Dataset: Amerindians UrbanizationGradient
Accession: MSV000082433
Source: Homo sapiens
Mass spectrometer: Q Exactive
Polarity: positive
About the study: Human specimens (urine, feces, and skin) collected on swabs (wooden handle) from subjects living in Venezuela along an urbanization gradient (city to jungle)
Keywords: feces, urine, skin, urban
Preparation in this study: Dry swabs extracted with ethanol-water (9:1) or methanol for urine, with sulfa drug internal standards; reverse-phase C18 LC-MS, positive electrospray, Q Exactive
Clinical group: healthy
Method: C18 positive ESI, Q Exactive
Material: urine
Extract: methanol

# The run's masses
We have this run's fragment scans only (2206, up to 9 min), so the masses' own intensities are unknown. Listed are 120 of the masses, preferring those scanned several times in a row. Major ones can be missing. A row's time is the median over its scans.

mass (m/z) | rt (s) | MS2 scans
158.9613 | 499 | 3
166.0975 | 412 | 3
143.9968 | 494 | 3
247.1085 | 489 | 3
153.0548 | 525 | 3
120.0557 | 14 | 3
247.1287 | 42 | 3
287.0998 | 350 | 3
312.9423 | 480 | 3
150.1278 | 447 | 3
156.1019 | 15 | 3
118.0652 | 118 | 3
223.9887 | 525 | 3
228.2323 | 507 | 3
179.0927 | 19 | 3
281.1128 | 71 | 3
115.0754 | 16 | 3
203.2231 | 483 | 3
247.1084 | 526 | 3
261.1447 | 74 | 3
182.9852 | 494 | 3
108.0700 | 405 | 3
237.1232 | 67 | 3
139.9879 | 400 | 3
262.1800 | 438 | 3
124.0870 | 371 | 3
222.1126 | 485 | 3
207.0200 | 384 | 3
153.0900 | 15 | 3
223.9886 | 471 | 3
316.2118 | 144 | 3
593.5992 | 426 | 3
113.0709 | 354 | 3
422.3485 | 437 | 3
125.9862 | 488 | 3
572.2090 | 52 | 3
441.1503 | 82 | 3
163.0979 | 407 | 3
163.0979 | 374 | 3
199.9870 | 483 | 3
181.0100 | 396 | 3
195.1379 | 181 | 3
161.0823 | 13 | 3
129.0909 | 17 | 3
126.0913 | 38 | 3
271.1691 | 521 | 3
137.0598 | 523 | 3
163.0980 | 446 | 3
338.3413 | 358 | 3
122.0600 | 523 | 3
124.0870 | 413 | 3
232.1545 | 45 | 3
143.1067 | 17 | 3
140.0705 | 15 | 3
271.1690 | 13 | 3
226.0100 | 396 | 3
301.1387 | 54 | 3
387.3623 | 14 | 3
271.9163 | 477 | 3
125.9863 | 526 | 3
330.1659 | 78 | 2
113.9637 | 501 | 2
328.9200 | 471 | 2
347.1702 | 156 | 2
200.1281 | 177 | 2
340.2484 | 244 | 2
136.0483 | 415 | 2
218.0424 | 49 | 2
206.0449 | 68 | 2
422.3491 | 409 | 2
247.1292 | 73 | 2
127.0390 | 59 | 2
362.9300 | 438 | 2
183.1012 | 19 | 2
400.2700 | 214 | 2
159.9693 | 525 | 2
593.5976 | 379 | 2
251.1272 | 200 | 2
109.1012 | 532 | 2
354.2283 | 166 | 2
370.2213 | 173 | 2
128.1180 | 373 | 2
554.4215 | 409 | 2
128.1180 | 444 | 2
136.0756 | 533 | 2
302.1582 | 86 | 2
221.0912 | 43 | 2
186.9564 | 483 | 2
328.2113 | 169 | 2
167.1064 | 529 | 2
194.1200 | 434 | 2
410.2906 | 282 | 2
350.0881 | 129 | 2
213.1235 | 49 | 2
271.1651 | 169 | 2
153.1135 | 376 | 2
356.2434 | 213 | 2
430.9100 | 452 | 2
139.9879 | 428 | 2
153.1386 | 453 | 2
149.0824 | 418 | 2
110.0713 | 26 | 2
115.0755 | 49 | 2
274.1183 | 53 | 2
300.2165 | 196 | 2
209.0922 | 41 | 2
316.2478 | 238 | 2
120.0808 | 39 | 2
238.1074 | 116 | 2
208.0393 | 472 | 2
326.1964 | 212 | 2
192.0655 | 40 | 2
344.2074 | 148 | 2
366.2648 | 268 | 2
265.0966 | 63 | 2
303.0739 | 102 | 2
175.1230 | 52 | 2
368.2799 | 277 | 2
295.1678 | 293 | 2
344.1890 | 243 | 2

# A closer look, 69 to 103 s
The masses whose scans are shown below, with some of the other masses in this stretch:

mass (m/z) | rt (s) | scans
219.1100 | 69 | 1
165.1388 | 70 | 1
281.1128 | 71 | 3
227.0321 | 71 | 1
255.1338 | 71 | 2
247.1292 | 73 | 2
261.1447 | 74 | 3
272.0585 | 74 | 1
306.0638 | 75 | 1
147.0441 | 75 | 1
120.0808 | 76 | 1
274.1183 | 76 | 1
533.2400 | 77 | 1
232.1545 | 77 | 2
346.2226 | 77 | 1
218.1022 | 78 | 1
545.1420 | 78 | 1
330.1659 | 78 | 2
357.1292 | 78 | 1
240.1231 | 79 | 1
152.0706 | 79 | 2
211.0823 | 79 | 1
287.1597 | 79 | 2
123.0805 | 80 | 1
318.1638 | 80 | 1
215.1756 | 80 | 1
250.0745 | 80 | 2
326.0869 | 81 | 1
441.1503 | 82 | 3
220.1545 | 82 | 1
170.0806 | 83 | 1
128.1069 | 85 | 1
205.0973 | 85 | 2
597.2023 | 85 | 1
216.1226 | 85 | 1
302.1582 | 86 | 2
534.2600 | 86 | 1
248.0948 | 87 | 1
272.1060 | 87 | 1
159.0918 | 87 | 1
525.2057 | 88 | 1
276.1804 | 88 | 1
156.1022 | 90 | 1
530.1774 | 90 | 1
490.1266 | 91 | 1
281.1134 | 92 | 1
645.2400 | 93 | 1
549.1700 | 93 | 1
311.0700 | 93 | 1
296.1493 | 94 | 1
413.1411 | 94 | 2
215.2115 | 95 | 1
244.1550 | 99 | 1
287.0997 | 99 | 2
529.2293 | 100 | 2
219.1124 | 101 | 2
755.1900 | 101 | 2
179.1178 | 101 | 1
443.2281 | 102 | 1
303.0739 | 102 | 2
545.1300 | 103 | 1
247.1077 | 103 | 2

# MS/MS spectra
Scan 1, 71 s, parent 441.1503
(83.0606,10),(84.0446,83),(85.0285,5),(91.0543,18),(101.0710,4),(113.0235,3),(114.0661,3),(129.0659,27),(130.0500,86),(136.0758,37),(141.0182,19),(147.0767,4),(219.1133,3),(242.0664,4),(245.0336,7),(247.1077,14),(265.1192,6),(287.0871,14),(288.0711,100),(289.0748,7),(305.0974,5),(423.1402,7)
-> Likely formula C19H24N2O10 ([M+H]+, ion C19H25N2O10+). Estimated probability 0.98. Class: Carboxylic acids and derivatives.
Assigned peaks: 83.0606: C4H7N2+; 84.0446: C4H6NO+; 85.0285: C4H5O2+; 91.0543: C7H7+; 129.0659: C5H9N2O2+; 130.0500: C5H8NO3+; 136.0758: C8H10NO+; 141.0182: C6H5O4+; 247.1077: C13H15N2O3+; 265.1192: C13H17N2O4+; 287.0871: C11H15N2O7+; 288.0711: C11H14NO8+; 305.0974: C11H17N2O8+; 423.1402: C19H23N2O9+ (H2O lost)
Candidates for C19H24N2O10 [M+H]+, with the chance of each: 0.13 NC(=O)CCC(NC(=O)Cc1ccccc1)C(=O)OC1OC(C(=O)O)C(O)C(O)C1O (in silico); 0.87 other

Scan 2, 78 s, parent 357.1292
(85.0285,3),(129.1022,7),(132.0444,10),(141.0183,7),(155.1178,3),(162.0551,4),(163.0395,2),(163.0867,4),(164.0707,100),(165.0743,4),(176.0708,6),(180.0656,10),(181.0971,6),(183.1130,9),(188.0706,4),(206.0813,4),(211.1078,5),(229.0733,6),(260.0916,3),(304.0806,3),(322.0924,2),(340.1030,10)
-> Ion formula C15H21N2O8+; adduct and structure open. Estimated probability 0.99.
Assigned peaks: 129.1022: C6H13N2O+; 132.0444: C8H6NO+; 141.0183: C6H5O4+; 163.0867: C9H11N2O+; 164.0707: C9H10NO2+; 176.0708: C10H10NO2+; 180.0656: C9H10NO3+; 181.0971: C9H13N2O2+; 183.1130: C9H15N2O2+; 188.0706: C11H10NO2+; 206.0813: C11H12NO3+; 211.1078: C10H15N2O3+; 340.1030: C15H18NO8+ (NH3 lost)

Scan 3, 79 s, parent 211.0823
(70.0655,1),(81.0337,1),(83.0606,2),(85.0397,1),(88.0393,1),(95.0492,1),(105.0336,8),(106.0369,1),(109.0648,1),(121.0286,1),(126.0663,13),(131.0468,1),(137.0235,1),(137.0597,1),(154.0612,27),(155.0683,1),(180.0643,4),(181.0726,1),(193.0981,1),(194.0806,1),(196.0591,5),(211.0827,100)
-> Likely formula C8H10N4O3 ([M+H]+, ion C8H11N4O3+). Estimated probability 0.94.
Assigned peaks: 70.0655: C4H8N+; 83.0606: C4H7N2+; 126.0663: C5H8N3O+ (C3H3NO2 lost); 154.0612: C6H8N3O2+ (C2H3NO lost); 180.0643: C7H8N4O2+•; 196.0591: C7H8N4O3+•; 211.0827: C8H11N4O3+ precursor
Candidates for C8H10N4O3 [M+H]+, with the chance of each: 0.34 1,3,7-trimethyluric acid, Cn1c(=O)c2c(nc(O)n2C)n(C)c1=O; 0.18 1,7,9-trimethyl-3H-purine-2,6,8-trione, Cn1c(=O)[nH]c2c(c1=O)n(C)c(=O)n2C; 0.15 1,3,9-trimethyluric acid, Cn1c(=O)c2[nH]c(=O)n(C)c2n(C)c1=O; 0.33 other

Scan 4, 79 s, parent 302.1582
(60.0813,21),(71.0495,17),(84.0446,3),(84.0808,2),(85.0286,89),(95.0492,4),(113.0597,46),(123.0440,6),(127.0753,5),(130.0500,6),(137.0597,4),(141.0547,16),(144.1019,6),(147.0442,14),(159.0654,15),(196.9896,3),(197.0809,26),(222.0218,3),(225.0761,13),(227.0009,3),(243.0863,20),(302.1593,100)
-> acylcarnitine; CAR 7:2;O2; C14H23NO6; [M+H]+. Only the carbons, unsaturation and extra oxygens of the chain are known.
Assigned peaks: 60.0813: C3H10N+; 71.0495: C4H7O+; 85.0286: C4H5O2+; 95.0492: C6H7O+; 113.0597: C6H9O2+; 123.0440: C7H7O2+; 127.0753: C7H11O2+; 130.0500: C5H8NO3+; 137.0597: C8H9O2+; 141.0547: C7H9O3+; 144.1019: C7H14NO2+; 147.0442: C9H7O2+; 159.0654: C7H11O4+; 197.0809: C10H13O4+; 225.0761: C11H13O5+; 243.0863: C11H15O6+ (C3H9N lost); 302.1593: C14H24NO6+ precursor

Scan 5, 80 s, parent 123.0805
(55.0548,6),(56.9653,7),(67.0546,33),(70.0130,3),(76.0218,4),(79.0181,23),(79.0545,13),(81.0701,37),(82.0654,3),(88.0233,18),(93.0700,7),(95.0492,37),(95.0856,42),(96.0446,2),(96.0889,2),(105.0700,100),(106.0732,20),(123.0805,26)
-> Ion formula C8H11O+; adduct and structure open. Estimated probability 1.00.
Assigned peaks: 55.0548: C4H7+ (C4H4O lost); 67.0546: C5H7+ (C3H4O lost); 79.0181: C5H3O+ (C3H8 lost); 79.0545: C6H7+ (C2H4O lost); 81.0701: C6H9+ (C2H2O lost); 93.0700: C7H9+ (CH2O lost); 95.0492: C6H7O+ (C2H4 lost); 95.0856: C7H11+ (CO lost); 105.0700: C8H9+ (H2O lost); 123.0805: C8H11O+ precursor

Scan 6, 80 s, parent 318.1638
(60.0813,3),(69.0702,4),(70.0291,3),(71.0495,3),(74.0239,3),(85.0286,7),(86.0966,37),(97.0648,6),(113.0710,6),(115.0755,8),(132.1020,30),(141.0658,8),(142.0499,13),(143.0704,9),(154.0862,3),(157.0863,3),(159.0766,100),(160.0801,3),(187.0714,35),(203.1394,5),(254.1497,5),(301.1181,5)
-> Likely formula C13H23N3O6 ([M+H]+, ion C13H24N3O6+). Estimated probability 0.93.
Assigned peaks: 69.0702: C5H9+; 85.0286: C4H5O2+; 86.0966: C5H12N+; 97.0648: C6H9O+; 113.0710: C5H9N2O+; 115.0755: C6H11O2+; 132.1020: C6H14NO2+; 141.0658: C6H9N2O2+; 142.0499: C6H8NO3+; 143.0704: C7H11O3+; 159.0766: C6H11N2O3+; 187.0714: C7H11N2O4+; 203.1394: C9H19N2O3+; 254.1497: C12H20N3O3+ (CH2O2 + H2O lost)

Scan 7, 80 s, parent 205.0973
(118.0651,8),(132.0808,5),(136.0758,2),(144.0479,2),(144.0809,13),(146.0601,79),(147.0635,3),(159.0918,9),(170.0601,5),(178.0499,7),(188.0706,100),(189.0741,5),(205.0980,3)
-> Level 2: Tryptophan | C11H12N2O2 | [M+H]+ | c1[nH]c2ccccc2c1CC(N)C(=O)O Could also be O=C(O)CNCc1c[nH]c2ccccc12. (Organoheterocyclic compounds > Indoles and derivatives).
Assigned peaks: 118.0651: C8H8N+ (C3H5NO2 lost); 132.0808: C9H10N+ (C2H3NO2 lost); 144.0809: C10H10N+ (CH3NO2 lost); 146.0601: C9H8NO+ (C2H5NO lost); 159.0918: C10H11N2+ (CH2O2 lost); 170.0601: C11H8NO+ (H2O + NH3 lost); 188.0706: C11H10NO2+ (NH3 lost); 205.0980: C11H13N2O2+ precursor

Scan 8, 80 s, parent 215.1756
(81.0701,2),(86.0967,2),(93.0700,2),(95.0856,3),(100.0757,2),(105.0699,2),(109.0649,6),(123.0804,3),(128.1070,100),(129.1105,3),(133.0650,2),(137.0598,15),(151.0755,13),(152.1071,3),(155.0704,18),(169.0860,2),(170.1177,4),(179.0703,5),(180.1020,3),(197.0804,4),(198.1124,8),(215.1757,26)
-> Likely formula C11H22N2O2 ([M+H]+, ion C11H23N2O2+). Estimated probability 0.96.
Assigned peaks: 109.0649: C7H9O+; 128.1070: C7H14NO+ (C4H9NO lost); 215.1757: C11H23N2O2+ precursor

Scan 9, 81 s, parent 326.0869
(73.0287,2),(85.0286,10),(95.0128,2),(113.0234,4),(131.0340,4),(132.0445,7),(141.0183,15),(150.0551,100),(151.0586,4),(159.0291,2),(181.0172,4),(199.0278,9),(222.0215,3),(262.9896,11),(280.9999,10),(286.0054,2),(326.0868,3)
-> Likely formula C14H15NO8 ([M+H]+, ion C14H16NO8+). Estimated probability 0.94. Class: Organooxygen compounds.
Assigned peaks: 85.0286: C4H5O2+; 132.0445: C8H6NO+; 141.0183: C6H5O4+; 150.0551: C8H8NO2+; 326.0868: C14H16NO8+ precursor

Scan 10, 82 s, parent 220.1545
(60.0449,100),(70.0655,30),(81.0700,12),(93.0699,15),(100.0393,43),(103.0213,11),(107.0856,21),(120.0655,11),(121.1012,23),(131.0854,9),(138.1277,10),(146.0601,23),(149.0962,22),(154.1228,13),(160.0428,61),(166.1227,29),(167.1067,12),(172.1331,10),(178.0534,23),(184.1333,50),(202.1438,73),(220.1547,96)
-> Likely formula C10H21NO4 ([M+H]+, ion C10H22NO4+). Estimated probability 0.93.
Assigned peaks: 60.0449: C2H6NO+; 70.0655: C4H8N+; 81.0700: C6H9+; 93.0699: C7H9+; 100.0393: C4H6NO2+; 107.0856: C8H11+; 120.0655: C4H10NO3+; 121.1012: C9H13+; 131.0854: C10H11+; 138.1277: C9H16N+; 149.0962: C10H13O+; 154.1228: C9H16NO+; 166.1227: C10H16NO+ (3 H2O lost); 167.1067: C10H15O2+ (2 H2O + NH3 lost); 172.1331: C9H18NO2+ (CH4O2 lost); 184.1333: C10H18NO2+ (2 H2O lost); 202.1438: C10H20NO3+ (H2O lost); 220.1547: C10H22NO4+ precursor

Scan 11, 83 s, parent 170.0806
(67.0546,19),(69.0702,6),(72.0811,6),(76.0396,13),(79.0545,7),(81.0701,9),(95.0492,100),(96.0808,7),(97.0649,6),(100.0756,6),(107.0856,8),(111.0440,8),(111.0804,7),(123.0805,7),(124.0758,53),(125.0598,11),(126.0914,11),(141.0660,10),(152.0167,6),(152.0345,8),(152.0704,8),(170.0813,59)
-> Likely formula C8H11NO3 ([M+H]+, ion C8H12NO3+). Estimated probability 0.81.
Assigned peaks: 67.0546: C5H7+; 69.0702: C5H9+; 72.0811: C4H10N+ (C4H2O3 lost); 76.0396: C2H6NO2+ (C6H6O lost); 79.0545: C6H7+ (C2H5NO3 lost); 81.0701: C6H9+ (C2H3NO3 lost); 95.0492: C6H7O+ (C2H5NO2 lost); 96.0808: C6H10N+ (C2H2O3 lost); 97.0649: C6H9O+ (C2H3NO2 lost); 100.0756: C5H10NO+ (C3H2O2 lost); 111.0440: C6H7O2+ (C2H5NO lost); 111.0804: C7H11O+ (CHNO2 lost); 124.0758: C7H10NO+ (CH2O2 lost); 125.0598: C7H9O2+ (CH3NO lost); 126.0914: C7H12NO+ (CO2 lost); 152.0704: C8H10NO2+ (H2O lost); 170.0813: C8H12NO3+ precursor
Candidates for C8H11NO3 [M+H]+, with the chance of each: 0.15 2-[[(2E,4E)-hexa-2,4-dienoyl]amino]acetic acid, CC=CC=CC(=O)NCC(=O)O (in silico); 0.85 other

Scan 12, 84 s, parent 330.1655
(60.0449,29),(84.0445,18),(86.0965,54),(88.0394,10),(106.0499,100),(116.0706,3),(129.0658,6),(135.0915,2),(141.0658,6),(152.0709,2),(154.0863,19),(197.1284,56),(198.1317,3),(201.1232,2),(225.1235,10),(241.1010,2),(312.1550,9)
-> Ion formula C14H24N3O6+; adduct and structure open. Estimated probability 1.00. Class: Carboxylic acids and derivatives.
Assigned peaks: 60.0449: C2H6NO+; 84.0445: C4H6NO+; 86.0965: C5H12N+; 88.0394: C3H6NO2+; 106.0499: C3H8NO3+; 129.0658: C5H9N2O2+; 141.0658: C6H9N2O2+; 154.0863: C8H12NO2+; 197.1284: C10H17N2O2+; 225.1235: C11H17N2O3+; 312.1550: C14H22N3O5+ (H2O lost)
Candidates, with the chance of each: 0.12 Glu-Leu-Ser, CC(C)CC(NC(=O)C(N)CCC(=O)O)C(=O)NC(CO)C(=O)O as [M+H-H2O]+; 0.07 CC(C)CC(NC(=O)C1CCC(=O)N1)C(=O)NC(CO)C(=O)O as [M+H]+ (in silico); 0.04 Glu-Ile-Ser, CCC(C)C(NC(=O)C(N)CCC(=O)O)C(=O)NC(CO)C(=O)O as [M+H-H2O]+; 0.77 other

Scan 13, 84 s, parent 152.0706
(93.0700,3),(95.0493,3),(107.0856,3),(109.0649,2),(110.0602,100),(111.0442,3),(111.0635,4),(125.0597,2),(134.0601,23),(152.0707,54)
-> Comes out with scan 11, and the two masses fit one molecule, C8H11NO3, as [M+H]+ there and [M+H-H2O]+ here. That would make the ion C8H10NO2+.
Assigned peaks: 110.0602: C6H8NO+ (C2H2O lost); 134.0601: C8H8NO+ (H2O lost); 152.0707: C8H10NO2+ precursor

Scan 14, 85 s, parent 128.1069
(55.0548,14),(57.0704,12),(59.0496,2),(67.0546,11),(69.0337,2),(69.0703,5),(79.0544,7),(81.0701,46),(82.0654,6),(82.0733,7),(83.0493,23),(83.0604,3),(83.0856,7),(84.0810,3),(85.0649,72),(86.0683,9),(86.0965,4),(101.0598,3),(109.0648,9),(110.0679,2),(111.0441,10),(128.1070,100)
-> Ion formula C7H14NO+; adduct and structure open. Estimated probability 0.99.
Assigned peaks: 55.0548: C4H7+ (C3H7NO lost); 57.0704: C4H9+ (C3H5NO lost); 67.0546: C5H7+ (C2H7NO lost); 69.0703: C5H9+ (C2H5NO lost); 79.0544: C6H7+; 81.0701: C6H9+ (CH5NO lost); 82.0654: C5H8N+ (C2H6O lost); 83.0493: C5H7O+ (C2H7N lost); 83.0856: C6H11+ (CH3NO lost); 85.0649: C5H9O+ (C2H5N lost); 86.0965: C5H12N+ (C2H2O lost); 128.1070: C7H14NO+ precursor

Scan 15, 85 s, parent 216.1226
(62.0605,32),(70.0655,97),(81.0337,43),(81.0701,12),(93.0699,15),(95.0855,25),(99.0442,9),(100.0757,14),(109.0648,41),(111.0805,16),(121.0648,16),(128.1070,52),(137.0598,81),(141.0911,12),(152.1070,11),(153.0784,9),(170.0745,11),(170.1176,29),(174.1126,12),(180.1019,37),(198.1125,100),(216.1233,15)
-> Ion formula C10H18NO4+; adduct and structure open. Estimated probability 1.00.
Assigned peaks: 62.0605: C2H8NO+; 70.0655: C4H8N+; 81.0337: C5H5O+; 81.0701: C6H9+; 93.0699: C7H9+; 95.0855: C7H11+; 99.0442: C5H7O2+; 100.0757: C5H10NO+; 109.0648: C7H9O+; 111.0805: C7H11O+; 121.0648: C8H9O+; 128.1070: C7H14NO+ (C3H4O3 lost); 137.0598: C8H9O2+; 141.0911: C8H13O2+ (C2H5NO2 lost); 152.1070: C9H14NO+ (CH2O2 + H2O lost); 170.1176: C9H16NO2+ (CH2O2 lost); 174.1126: C8H16NO3+ (C2H2O lost); 180.1019: C10H14NO2+ (2 H2O lost); 198.1125: C10H16NO3+ (H2O lost); 216.1233: C10H18NO4+ precursor

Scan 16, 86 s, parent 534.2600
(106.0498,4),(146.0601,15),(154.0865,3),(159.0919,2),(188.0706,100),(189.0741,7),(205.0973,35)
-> Ion formula C25H36N5O8+; adduct and structure open. Estimated probability 0.90.
Assigned peaks: 146.0601: C9H8NO+; 188.0706: C11H10NO2+; 205.0973: C11H13N2O2+

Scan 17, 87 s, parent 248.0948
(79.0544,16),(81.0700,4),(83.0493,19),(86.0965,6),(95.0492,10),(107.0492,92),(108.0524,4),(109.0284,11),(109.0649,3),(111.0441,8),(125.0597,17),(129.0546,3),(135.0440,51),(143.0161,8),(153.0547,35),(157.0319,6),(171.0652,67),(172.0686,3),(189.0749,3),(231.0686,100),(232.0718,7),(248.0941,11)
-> Ion formula C10H18NO4S+; adduct and structure open. Estimated probability 0.99.
Assigned peaks: 79.0544: C6H7+; 83.0493: C5H7O+; 95.0492: C6H7O+; 107.0492: C7H7O+; 109.0284: C6H5O2+; 111.0441: C6H7O2+; 125.0597: C7H9O2+; 135.0440: C8H7O2+; 143.0161: C6H7O2S+; 153.0547: C8H9O3+; 157.0319: C7H9O2S+ (C3H9NO2 lost); 171.0652: C8H11O4+ (C2H7NS lost); 231.0686: C10H15O4S+ (NH3 lost); 248.0941: C10H18NO4S+ precursor

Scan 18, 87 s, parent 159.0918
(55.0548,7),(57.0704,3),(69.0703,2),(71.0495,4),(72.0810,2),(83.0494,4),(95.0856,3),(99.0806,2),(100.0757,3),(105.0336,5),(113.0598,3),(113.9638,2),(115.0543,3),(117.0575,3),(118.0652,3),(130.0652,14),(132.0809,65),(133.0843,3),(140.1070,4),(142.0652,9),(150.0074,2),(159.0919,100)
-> Ion formula C10H11N2+; adduct and structure open. Estimated probability 1.00.
Assigned peaks: 55.0548: C4H7+; 115.0543: C9H7+ (CH4N2 lost); 118.0652: C8H8N+ (C2H3N lost); 130.0652: C9H8N+ (CH3N lost); 132.0809: C9H10N+ (HCN lost); 142.0652: C10H8N+ (NH3 lost); 159.0919: C10H11N2+ precursor

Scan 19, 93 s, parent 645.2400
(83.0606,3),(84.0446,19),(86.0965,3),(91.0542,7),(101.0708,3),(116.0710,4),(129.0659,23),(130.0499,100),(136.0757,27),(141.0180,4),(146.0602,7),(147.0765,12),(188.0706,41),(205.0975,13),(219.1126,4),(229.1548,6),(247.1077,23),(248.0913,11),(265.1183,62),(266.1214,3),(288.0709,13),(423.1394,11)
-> Best ion formula, uncertain: C30H37N4O12+. Estimated probability 0.70.
Assigned peaks: 84.0446: C4H6NO+; 91.0542: C7H7+; 116.0710: C5H10NO2+; 129.0659: C5H9N2O2+; 130.0499: C5H8NO3+; 136.0757: C8H10NO+; 141.0180: C6H5O4+; 146.0602: C9H8NO+; 147.0765: C5H11N2O3+; 188.0706: C11H10NO2+; 205.0975: C11H13N2O2+; 219.1126: C12H15N2O2+; 229.1548: C11H21N2O3+; 247.1077: C13H15N2O3+; 248.0913: C13H14NO4+; 265.1183: C13H17N2O4+; 288.0709: C11H14NO8+; 423.1394: C19H23N2O9+

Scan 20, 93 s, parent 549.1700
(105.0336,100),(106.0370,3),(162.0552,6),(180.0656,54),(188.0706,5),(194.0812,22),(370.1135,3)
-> Ranked ion formulas (unconfirmed): C25H29N2O12+, score 0.12. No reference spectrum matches.

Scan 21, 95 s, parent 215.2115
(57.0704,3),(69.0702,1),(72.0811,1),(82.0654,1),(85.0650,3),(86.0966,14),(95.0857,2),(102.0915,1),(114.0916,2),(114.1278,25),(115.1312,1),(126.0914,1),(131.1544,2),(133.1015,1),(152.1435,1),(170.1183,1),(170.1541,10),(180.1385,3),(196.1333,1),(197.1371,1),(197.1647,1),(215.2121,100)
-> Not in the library, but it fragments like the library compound (CCNCCCCCNC(C)=O) offset by +42.0470 = +C3H6. So [M+H]+ of C12H26N2O. The link is tentative.
Assigned peaks: 69.0702: C5H9+; 86.0966: C5H12N+; 102.0915: C5H12NO+; 114.0916: C6H12NO+; 114.1278: C7H16N+; 131.1544: C7H19N2+ (C5H8O lost); 170.1541: C10H20NO+ (C2H7N lost); 215.2121: C12H27N2O+ precursor

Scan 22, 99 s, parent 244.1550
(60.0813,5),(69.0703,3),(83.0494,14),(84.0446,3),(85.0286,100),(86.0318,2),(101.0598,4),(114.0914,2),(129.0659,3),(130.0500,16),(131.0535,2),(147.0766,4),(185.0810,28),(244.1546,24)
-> Ion formula C12H22NO4+; adduct and structure open. Estimated probability 1.00. Class: Fatty Acyls.
Assigned peaks: 60.0813: C3H10N+; 83.0494: C5H7O+; 85.0286: C4H5O2+; 101.0598: C5H9O2+; 130.0500: C5H8NO3+; 185.0810: C9H13O4+ (C3H9N lost); 244.1546: C12H22NO4+ precursor

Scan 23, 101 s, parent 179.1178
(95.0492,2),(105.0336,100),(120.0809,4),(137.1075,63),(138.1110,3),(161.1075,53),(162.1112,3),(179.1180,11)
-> Ion formula C10H15N2O+; adduct and structure open. Estimated probability 0.95.
Assigned peaks: 105.0336: C7H5O+ (C3H10N2 lost); 137.1075: C8H13N2+ (C2H2O lost); 161.1075: C10H13N2+ (H2O lost); 179.1180: C10H15N2O+ precursor

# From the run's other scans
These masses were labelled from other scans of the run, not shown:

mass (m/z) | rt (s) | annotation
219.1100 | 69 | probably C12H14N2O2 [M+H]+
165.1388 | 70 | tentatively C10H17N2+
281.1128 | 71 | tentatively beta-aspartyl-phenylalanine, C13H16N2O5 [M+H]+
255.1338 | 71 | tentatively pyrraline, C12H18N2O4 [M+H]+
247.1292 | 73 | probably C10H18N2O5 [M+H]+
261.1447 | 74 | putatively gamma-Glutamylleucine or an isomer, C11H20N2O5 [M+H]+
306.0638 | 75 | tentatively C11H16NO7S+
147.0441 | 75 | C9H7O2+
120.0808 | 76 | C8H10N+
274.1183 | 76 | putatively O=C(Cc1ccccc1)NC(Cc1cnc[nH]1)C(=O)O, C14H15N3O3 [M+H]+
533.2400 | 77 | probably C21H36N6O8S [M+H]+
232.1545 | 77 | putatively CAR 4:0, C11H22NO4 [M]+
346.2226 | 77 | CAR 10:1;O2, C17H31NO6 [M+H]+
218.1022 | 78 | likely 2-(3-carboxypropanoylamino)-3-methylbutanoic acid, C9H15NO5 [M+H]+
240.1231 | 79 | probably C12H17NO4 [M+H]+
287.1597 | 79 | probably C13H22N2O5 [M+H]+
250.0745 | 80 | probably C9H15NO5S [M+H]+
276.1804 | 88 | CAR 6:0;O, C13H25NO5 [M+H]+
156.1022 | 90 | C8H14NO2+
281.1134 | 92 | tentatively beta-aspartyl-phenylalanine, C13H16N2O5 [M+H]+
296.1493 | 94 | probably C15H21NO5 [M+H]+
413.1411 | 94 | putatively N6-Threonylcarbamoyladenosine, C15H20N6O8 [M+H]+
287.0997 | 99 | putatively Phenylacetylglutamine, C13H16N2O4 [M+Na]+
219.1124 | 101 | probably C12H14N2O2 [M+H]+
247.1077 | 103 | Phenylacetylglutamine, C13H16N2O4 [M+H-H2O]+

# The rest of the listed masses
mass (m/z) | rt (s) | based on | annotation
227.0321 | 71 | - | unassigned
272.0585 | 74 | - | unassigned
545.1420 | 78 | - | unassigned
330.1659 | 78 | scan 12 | C14H24N3O6+
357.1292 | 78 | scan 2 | C15H21N2O8+
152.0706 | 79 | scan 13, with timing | probably [M+H-H2O]+ of the molecule that gives 170.0806 (C8H11NO3)
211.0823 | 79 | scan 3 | probably C8H10N4O3 [M+H]+
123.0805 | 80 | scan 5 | C8H11O+
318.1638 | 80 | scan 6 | probably C13H23N3O6 [M+H]+
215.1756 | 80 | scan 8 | probably C11H22N2O2 [M+H]+
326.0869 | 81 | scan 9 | probably C14H15NO8 [M+H]+
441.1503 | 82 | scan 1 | probably C19H24N2O10 [M+H]+
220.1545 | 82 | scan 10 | probably C10H21NO4 [M+H]+
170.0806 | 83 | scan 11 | probably C8H11NO3 [M+H]+
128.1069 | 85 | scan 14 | C7H14NO+
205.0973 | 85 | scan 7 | putatively Tryptophan or an isomer, C11H12N2O2 [M+H]+
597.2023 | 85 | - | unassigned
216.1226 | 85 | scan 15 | C10H18NO4+
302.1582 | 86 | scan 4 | CAR 7:2;O2, C14H23NO6 [M+H]+
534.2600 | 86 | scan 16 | C25H36N5O8+
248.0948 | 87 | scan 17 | C10H18NO4S+
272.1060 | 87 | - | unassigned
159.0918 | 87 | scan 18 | C10H11N2+
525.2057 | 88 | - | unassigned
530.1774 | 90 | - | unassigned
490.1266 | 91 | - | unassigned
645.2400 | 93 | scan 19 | tentatively C30H37N4O12+
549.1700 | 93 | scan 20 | unassigned
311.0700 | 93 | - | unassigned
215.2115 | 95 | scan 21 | probably C12H26N2O [M+H]+
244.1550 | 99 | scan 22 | C12H22NO4+
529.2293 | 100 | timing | probably [2M+H]+ of the molecule that gives 287.0997 (putatively Phenylacetylglutamine)
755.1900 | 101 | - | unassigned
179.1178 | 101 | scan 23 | C10H15N2O+
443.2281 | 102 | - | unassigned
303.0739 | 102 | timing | probably [M+K]+ of the molecule that gives 287.0997 (putatively Phenylacetylglutamine)
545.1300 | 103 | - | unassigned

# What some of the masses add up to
- At 83 s, 2 masses probably come from one molecule, C8H11NO3: 170.0806 [M+H]+ and 152.0706 [M+H-H2O]+.
- At 99 s, 3 masses probably come from one molecule, putatively Phenylacetylglutamine (C13H16N2O4): 287.0997 [M+Na]+, 303.0739 [M+K]+ and 529.2293 [2M+H]+.